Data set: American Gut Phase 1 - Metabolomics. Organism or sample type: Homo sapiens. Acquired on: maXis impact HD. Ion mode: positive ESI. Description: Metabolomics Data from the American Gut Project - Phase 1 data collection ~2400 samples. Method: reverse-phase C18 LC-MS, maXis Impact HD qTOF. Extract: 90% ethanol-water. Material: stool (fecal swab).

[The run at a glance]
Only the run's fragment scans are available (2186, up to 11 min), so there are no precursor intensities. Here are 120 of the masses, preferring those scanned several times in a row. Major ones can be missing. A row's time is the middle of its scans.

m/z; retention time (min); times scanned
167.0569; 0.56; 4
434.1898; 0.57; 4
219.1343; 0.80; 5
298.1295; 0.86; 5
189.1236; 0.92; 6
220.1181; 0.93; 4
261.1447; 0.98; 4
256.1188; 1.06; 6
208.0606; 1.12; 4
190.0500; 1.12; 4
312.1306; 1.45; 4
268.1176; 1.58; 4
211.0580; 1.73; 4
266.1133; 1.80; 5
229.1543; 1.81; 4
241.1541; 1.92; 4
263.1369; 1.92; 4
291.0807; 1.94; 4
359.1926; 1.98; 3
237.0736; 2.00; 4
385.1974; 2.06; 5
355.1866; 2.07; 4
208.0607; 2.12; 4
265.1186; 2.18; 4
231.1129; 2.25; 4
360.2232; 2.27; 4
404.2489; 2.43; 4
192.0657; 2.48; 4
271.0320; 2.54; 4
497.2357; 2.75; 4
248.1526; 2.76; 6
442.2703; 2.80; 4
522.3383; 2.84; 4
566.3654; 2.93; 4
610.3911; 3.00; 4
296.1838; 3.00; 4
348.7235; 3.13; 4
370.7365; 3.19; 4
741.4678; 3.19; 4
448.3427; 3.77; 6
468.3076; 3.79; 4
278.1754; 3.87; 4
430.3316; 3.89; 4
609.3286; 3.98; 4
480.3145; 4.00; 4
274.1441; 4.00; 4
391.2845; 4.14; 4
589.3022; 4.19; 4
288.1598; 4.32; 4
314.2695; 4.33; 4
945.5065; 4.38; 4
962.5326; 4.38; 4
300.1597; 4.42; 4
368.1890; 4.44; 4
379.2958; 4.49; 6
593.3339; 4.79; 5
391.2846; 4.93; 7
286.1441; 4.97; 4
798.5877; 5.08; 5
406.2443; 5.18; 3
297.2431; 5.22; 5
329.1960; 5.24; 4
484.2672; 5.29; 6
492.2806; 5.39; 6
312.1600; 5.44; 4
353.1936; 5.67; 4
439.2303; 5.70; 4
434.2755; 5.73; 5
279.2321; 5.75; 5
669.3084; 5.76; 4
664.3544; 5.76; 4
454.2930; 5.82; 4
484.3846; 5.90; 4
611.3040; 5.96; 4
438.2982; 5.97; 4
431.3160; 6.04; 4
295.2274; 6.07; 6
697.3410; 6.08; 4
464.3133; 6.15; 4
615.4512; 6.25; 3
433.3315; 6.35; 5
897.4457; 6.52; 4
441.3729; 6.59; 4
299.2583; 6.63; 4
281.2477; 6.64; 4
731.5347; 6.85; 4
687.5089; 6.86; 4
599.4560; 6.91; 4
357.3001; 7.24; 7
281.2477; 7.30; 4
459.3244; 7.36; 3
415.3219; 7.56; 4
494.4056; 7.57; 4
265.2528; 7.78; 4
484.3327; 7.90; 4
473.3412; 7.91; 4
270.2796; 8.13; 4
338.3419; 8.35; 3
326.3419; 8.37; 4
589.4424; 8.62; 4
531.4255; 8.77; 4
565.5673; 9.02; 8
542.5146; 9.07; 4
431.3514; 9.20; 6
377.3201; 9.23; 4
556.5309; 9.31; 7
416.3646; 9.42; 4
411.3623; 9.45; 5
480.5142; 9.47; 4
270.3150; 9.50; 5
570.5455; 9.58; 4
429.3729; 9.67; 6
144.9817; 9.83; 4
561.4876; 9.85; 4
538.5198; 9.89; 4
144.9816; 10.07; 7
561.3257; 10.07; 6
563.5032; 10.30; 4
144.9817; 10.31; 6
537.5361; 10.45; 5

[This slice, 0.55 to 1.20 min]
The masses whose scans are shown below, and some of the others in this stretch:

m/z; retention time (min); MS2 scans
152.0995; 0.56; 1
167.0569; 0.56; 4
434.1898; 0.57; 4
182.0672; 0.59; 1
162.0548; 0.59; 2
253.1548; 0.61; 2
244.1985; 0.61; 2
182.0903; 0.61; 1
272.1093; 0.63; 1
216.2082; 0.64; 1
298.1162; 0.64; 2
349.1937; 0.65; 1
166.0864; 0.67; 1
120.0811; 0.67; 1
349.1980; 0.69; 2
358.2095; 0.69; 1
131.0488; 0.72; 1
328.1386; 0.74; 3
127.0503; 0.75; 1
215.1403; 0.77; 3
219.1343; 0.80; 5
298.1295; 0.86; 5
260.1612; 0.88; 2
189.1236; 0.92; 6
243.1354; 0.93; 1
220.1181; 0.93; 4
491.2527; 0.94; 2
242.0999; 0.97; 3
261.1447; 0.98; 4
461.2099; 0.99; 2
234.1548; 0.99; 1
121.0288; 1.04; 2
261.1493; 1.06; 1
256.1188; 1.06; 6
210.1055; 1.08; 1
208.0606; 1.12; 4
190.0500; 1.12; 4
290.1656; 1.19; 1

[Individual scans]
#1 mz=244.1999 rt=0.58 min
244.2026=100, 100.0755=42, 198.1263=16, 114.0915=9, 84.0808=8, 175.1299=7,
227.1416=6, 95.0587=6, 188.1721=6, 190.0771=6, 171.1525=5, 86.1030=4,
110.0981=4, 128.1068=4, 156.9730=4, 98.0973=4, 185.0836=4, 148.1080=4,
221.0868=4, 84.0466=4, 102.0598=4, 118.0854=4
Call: Fragments with one fitting formula: 128.1068 C7H14NO+, 100.0755 C5H10NO+.

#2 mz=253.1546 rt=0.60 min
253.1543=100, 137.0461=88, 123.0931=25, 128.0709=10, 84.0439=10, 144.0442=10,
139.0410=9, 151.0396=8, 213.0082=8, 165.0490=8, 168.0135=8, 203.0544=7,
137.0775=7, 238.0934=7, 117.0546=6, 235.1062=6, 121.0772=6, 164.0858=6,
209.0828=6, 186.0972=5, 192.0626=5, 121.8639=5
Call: Fragments with one fitting formula: 128.0709 C6H10NO2+, 117.0546 C5H9O3+, 84.0439 C4H6NO+.

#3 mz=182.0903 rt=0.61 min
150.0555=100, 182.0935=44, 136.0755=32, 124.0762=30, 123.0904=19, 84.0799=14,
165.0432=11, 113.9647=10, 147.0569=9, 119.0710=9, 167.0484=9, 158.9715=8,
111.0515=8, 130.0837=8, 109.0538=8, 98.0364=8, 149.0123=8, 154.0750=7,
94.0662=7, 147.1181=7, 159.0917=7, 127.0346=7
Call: No confident match or formula.

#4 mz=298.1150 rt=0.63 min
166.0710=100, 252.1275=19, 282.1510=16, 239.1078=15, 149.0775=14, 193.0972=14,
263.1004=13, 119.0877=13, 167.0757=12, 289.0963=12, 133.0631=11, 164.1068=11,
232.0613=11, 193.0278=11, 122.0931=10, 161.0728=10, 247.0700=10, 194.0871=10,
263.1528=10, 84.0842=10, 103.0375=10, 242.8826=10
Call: Ion formula probably C11H16N5O5+. Confidence 0.66. Likely class: Purine nucleosides.
Peak formulas, by exact mass: 122.0931 C3H12N3O2+; 133.0631 C7H7N3+•; 166.0710 C5H12NO5+; 193.0972 C10H13N2O2+; 247.0700 C10H9N5O3+•; 263.1004 C11H13N5O3+•

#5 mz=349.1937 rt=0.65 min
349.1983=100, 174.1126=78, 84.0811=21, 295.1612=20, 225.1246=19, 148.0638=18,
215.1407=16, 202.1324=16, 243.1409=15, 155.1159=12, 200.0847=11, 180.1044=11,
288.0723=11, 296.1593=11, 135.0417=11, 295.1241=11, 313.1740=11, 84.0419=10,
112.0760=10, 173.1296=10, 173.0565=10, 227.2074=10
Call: Neutral losses: 3 H2O to 295.1612. Fragments with one fitting formula: 112.0760 C6H10NO+, 84.0811 C5H10N+. Possible markers: 84.0811 (lysine or pipecolate immonium).

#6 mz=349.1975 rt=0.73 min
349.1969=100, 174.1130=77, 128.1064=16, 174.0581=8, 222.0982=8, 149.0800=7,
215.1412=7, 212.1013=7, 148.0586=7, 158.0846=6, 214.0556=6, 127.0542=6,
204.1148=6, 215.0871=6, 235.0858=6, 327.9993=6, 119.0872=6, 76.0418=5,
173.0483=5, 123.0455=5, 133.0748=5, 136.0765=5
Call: Fragments with one fitting formula: 174.1130 C8H16NO3+, 127.0542 C10H7+.

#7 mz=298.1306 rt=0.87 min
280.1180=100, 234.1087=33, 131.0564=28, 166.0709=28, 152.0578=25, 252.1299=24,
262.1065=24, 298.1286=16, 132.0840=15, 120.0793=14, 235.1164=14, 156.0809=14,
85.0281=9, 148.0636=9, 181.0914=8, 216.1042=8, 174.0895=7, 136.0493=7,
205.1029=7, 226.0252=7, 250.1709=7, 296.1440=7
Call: Fragments with one fitting formula: 156.0809 C11H10N+, 85.0281 C4H5O2+.

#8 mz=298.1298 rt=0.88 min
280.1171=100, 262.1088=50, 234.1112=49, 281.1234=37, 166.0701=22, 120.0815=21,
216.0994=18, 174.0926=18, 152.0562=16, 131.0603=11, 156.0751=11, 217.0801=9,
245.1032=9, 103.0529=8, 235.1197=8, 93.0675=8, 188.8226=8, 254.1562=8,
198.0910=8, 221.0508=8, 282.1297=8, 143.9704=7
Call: Likely formula C14H19NO6 ([M+H]+, ion C14H20NO6+). A better scan would help confirm this. Confidence 0.78.
Peak formulas, by exact mass: 120.0815 C8H10N+; 152.0562 C4H10NO5+; 166.0701 C5H12NO5+; 198.0910 C13H12NO+; 280.1171 C14H18NO5+
Candidates for C14H19NO6 [M+H]+, with the chance of each: O=C(O)C(Cc1ccccc1)NCC1(O)OCC(O)C1O: 0.16; O=C(O)C(Cc1ccccc1)NCC(=O)C(O)C(O)CO: 0.07; not listed: 0.77

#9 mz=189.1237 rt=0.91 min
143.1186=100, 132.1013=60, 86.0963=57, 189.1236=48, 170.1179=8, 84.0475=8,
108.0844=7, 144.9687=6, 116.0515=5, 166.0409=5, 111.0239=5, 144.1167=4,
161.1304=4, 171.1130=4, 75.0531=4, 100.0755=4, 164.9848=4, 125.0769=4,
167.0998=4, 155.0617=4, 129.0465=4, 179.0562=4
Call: Likely formula C8H16N2O3 ([M+H]+, ion C8H17N2O3+). Confidence 0.92. Likely class: Carboxylic acids and derivatives. A better scan would help confirm this.
Peak formulas, by exact mass: 86.0963 C5H12N+; 100.0755 C5H10NO+; 132.1013 C6H14NO2+; 143.1186 C7H15N2O+; 171.1130 C8H15N2O2+; 189.1236 precursor

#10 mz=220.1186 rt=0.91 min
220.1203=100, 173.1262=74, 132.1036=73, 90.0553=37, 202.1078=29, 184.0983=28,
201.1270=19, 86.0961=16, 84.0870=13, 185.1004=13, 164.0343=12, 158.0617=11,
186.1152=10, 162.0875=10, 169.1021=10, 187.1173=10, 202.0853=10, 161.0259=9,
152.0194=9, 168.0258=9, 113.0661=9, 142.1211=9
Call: Neutral losses: H2O to 202.1078, 2 H2O to 184.0983. Fragments with one fitting formula: 90.0553 C3H8NO2+, 86.0961 C5H12N+. Possible markers: 86.0961 (leucine or isoleucine immonium).

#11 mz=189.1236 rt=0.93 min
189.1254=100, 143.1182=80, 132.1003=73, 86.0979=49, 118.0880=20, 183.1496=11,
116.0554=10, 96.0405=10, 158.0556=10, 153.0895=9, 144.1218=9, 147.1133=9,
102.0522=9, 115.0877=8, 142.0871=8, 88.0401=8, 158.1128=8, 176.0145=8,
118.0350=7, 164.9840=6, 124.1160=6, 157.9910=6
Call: Neutral losses: C2H2O to 147.1133, CH2O2 to 143.1182. Fragments with one fitting formula: 147.1133 C6H15N2O2+, 143.1182 C7H15N2O+.

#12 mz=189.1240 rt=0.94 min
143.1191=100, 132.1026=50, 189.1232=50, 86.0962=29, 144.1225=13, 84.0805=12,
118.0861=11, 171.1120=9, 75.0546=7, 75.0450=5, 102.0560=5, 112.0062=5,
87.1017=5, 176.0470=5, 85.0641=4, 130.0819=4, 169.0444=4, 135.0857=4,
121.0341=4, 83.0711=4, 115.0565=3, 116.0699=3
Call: Ion formula probably C8H17N2O3+. A better scan would help confirm this.

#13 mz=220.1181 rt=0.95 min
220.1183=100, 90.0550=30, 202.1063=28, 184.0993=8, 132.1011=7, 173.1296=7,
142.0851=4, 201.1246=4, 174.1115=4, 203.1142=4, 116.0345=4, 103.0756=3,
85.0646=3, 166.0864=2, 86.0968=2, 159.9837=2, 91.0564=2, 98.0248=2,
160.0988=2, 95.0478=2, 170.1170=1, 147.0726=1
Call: Composition C9H18NO5+; not identified further. A better scan would help confirm this.

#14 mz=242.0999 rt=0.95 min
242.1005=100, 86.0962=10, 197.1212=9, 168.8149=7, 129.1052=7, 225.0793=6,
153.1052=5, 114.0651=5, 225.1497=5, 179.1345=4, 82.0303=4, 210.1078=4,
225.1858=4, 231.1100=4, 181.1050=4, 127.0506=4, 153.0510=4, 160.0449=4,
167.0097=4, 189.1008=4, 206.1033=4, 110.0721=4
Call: Composition C9H17NNaO5+; not identified further. Another ion of the same compound would help confirm this.

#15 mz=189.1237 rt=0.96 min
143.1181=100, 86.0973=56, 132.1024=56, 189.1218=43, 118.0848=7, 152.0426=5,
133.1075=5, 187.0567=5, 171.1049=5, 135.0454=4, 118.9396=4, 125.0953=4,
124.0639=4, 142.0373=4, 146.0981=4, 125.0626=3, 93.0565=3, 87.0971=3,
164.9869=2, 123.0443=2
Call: Likely formula C8H16N2O3 ([M+H]+, ion C8H17N2O3+). Confidence 0.93. Likely class: Carboxylic acids and derivatives. A better scan would help confirm this.
Peak formulas, by exact mass: 86.0973 C5H12N+; 132.1024 C6H14NO2+; 143.1181 C7H15N2O+; 189.1218 precursor
Candidates for C8H16N2O3 [M+H]+, with the chance of each: Gly-Ile, CCC(C)C(NC(=O)CN)C(=O)O: 0.15; not listed: 0.85

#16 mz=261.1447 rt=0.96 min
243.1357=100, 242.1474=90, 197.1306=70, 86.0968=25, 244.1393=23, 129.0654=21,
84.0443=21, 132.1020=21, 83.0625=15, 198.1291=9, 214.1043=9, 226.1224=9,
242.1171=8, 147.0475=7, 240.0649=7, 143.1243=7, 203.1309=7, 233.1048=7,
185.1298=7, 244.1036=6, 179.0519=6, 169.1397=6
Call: Composition C11H21N2O5+; not identified further. A better scan would help confirm this.

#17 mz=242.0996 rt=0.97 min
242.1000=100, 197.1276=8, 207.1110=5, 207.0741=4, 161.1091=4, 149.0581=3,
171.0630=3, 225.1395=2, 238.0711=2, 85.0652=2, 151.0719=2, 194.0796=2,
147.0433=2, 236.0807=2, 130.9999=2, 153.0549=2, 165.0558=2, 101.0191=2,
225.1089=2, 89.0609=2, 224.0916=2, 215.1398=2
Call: Composition C9H17NNaO5+; not identified further. Another ion of the same compound would help confirm this.

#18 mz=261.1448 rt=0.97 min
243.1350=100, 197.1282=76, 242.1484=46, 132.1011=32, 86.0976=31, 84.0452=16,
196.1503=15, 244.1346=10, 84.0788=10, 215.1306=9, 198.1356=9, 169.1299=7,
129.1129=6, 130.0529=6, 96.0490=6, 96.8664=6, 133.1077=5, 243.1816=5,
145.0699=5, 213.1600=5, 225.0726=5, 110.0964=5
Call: Likely formula C11H20N2O5 ([M+H]+, ion C11H21N2O5+). A better scan would help confirm this. Confidence 0.87.
Peak formulas, by exact mass: 84.0452 C4H6NO+; 110.0964 C7H12N+; 132.1011 C6H14NO2+; 197.1282 C10H17N2O2+; 243.1350 C11H19N2O4+
Candidates for C11H20N2O5 [M+H]+, with the chance of each: gamma-Glutamylleucine, CC(C)CC(NC(=O)CCC(N)C(=O)O)C(=O)O: 0.20; not listed: 0.80

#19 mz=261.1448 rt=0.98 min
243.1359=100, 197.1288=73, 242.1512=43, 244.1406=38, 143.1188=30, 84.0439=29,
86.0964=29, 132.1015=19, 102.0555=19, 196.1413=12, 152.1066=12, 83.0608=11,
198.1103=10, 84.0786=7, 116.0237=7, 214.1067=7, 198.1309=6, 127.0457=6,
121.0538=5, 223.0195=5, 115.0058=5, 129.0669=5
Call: Likely formula C11H20N2O5 ([M+H]+, ion C11H21N2O5+). A better scan would help confirm this. Confidence 0.87.
Peak formulas, by exact mass: 83.0608 C4H7N2+; 84.0439 C4H6NO+; 86.0964 C5H12N+; 102.0555 C4H8NO2+; 129.0669 C5H9N2O2+; 132.1015 C6H14NO2+; 143.1188 C7H15N2O+; 152.1066 C9H14NO+; 197.1288 C10H17N2O2+; 214.1067 C10H16NO4+
Candidates for C11H20N2O5 [M+H]+, with the chance of each: gamma-Glutamylleucine, CC(C)CC(NC(=O)CCC(N)C(=O)O)C(=O)O: 0.20; not listed: 0.80

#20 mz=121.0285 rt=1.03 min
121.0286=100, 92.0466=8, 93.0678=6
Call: Ion formula probably C7H5O2+. May be an in-source fragment.

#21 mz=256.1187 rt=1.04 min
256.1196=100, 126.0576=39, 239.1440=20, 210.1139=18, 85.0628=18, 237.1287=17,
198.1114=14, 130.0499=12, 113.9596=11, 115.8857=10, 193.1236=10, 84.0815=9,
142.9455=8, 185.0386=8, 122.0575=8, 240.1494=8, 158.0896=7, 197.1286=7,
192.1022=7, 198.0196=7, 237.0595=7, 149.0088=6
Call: Neutral losses: CH2O2 to 210.1139, CH2O2 + H2O to 192.1022. Fragments with one fitting formula: 130.0499 C5H8NO3+.

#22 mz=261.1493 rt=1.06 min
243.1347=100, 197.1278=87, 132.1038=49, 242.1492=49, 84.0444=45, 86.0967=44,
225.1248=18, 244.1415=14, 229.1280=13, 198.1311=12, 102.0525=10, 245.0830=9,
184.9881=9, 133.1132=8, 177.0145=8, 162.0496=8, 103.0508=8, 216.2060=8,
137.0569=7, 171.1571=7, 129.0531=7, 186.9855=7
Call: Fragments with one fitting formula: 86.0967 C5H12N+, 84.0444 C4H6NO+. Possible markers: 86.0967 (leucine or isoleucine immonium), 84.0444 (glutamate or glutamine fragment).

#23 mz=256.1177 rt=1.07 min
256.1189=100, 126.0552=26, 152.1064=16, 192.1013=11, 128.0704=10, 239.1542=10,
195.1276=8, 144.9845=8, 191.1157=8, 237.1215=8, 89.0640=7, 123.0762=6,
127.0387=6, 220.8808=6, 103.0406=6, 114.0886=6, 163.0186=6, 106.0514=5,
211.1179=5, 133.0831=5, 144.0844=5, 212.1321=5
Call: Ion formula probably C12H18NO5+.

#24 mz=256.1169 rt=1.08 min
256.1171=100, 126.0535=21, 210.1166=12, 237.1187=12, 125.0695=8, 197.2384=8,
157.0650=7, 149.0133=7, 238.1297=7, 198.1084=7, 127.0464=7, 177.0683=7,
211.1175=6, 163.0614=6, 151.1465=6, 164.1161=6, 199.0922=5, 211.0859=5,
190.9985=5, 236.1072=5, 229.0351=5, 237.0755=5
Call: Unassigned.

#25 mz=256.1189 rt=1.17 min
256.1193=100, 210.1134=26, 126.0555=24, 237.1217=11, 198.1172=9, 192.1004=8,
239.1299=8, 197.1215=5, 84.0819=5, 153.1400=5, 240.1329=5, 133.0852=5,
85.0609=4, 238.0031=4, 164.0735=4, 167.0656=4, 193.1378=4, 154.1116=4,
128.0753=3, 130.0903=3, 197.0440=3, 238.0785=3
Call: Neutral losses: CH2O2 to 210.1134. Fragments with one fitting formula: 126.0555 C6H8NO2+.

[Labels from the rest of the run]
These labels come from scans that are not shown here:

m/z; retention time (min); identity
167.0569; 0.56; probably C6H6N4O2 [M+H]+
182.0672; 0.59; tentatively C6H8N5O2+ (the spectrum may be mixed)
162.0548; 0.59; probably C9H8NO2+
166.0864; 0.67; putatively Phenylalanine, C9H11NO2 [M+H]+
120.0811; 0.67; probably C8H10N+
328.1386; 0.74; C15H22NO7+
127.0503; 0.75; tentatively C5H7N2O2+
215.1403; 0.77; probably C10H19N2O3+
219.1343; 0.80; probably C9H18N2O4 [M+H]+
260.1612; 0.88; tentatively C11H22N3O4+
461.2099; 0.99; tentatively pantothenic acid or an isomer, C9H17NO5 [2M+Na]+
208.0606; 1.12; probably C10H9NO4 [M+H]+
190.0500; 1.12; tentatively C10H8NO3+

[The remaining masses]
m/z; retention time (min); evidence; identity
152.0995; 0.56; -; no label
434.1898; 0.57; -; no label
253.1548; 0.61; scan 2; no label
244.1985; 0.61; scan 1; no label
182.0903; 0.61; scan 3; no label
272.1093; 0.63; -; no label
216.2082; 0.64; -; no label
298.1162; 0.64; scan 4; tentatively C11H16N5O5+
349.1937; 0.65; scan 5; no label
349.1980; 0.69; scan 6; no label
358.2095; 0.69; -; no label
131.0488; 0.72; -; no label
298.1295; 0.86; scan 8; probably C14H19NO6 [M+H]+
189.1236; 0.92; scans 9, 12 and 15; probably C8H16N2O3 [M+H]+
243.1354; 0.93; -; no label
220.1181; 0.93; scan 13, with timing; probably [M+H]+ of the molecule that gives 461.2099 (tentatively pantothenic acid or an isomer)
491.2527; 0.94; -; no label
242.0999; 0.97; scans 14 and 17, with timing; probably [M+Na]+ of the molecule that gives 461.2099 (tentatively pantothenic acid or an isomer)
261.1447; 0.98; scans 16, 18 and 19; probably C11H20N2O5 [M+H]+
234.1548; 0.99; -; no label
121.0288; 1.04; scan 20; tentatively C7H5O2+
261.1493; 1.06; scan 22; no label
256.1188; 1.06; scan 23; tentatively C12H18NO5+
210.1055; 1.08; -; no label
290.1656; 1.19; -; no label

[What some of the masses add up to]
- At 0.99 min, 3 masses probably come from one molecule, tentatively pantothenic acid or an isomer (C9H17NO5): 461.2099 [2M+Na]+, 220.1181 [M+H]+ and 242.0999 [M+Na]+.